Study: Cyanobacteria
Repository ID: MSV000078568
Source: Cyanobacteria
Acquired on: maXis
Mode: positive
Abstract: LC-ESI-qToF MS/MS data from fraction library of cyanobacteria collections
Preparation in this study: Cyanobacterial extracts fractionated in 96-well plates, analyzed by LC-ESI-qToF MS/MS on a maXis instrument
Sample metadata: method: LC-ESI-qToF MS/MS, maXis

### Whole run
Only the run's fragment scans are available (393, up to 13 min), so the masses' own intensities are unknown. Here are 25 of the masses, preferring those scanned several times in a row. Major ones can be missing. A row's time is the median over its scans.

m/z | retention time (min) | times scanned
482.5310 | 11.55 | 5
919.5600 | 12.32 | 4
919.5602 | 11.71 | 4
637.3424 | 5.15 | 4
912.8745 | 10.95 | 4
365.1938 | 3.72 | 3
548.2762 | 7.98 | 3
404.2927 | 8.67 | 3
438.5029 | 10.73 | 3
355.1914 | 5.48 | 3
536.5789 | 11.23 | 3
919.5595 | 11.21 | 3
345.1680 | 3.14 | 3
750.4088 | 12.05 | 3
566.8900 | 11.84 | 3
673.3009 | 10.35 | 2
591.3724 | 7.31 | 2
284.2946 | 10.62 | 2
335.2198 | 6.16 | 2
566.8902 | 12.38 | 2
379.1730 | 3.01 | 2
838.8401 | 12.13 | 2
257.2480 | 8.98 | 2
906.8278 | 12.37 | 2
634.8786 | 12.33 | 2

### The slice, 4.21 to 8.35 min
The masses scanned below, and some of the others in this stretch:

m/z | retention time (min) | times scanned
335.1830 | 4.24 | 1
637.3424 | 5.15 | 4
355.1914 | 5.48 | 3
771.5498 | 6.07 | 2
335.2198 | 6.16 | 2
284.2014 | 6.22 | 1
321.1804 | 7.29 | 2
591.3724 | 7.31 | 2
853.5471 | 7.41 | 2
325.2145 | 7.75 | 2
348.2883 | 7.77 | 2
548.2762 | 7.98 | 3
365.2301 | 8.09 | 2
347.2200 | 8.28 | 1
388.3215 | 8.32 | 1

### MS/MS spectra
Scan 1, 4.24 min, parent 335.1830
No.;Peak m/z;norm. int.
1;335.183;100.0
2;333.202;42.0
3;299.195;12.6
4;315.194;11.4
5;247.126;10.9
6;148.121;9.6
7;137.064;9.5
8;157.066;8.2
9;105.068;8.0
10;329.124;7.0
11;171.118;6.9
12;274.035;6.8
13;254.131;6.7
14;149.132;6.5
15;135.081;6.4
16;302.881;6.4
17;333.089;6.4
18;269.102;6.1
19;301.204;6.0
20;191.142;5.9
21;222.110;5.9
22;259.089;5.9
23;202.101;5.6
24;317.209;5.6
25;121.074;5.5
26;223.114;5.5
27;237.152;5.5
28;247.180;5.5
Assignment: Best ion formula, uncertain: C17H28NaO5+. This spectrum alone may not be enough to confirm it.

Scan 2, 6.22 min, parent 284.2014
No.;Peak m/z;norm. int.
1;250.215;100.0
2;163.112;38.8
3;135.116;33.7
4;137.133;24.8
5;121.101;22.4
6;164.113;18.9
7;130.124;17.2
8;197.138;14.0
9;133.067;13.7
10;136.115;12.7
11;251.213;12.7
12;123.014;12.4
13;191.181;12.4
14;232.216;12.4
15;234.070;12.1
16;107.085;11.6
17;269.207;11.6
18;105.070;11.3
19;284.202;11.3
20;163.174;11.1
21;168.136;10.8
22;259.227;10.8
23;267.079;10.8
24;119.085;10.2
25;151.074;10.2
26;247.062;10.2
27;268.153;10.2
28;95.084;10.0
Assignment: Best ion formula, uncertain: C19H26NO+. Some main peaks are unassigned, so the spectrum may be mixed.

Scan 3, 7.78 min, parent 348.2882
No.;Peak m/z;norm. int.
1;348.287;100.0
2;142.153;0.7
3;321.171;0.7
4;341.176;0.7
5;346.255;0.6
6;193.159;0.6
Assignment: Best ion formula, uncertain: C22H38NO2+. This ion alone may not settle the call.

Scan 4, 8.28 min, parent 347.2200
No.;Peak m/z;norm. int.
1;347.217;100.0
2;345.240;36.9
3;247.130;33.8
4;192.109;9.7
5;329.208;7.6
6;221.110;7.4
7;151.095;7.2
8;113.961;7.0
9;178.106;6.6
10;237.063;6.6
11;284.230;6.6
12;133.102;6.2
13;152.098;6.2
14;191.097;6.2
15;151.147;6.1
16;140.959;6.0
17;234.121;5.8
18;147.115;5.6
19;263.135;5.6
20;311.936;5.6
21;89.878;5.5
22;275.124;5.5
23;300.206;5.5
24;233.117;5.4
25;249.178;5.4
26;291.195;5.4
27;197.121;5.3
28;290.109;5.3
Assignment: Best ion formula, uncertain: C19H32NaO4+. This ion alone may not settle the call.

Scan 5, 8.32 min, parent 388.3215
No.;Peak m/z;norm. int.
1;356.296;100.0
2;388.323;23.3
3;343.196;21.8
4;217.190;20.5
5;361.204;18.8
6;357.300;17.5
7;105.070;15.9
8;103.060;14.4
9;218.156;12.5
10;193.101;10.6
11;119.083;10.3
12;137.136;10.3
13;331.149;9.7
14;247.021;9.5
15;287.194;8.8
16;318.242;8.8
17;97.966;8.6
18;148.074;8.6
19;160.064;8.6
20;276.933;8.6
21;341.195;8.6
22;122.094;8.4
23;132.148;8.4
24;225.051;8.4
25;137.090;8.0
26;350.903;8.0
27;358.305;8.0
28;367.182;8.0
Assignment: Best ion formula, uncertain: C25H42NO2+.
Peaks: 105.070: C8H9+; 148.074: C9H10NO+; 193.101: C15H13+; 218.156: C14H20NO+ loss of C11H22O; 318.242: C20H32NO2+ loss of C5H10; 356.296: C24H38NO+ loss of CH4O; 388.323: C25H42NO2+ (precursor)

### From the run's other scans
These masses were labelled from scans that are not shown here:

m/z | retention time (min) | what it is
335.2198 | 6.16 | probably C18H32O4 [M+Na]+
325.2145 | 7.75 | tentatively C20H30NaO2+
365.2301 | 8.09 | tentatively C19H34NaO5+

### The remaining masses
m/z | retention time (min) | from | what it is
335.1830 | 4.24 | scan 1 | tentatively C17H28NaO5+
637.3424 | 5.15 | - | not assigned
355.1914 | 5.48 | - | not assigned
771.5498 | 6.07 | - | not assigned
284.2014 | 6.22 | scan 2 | tentatively C19H26NO+ (the spectrum may be mixed)
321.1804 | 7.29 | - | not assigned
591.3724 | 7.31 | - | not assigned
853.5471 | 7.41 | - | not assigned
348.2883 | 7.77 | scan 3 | tentatively C22H38NO2+
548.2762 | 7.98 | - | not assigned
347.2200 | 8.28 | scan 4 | tentatively C19H32NaO4+
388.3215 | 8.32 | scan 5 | tentatively C25H42NO2+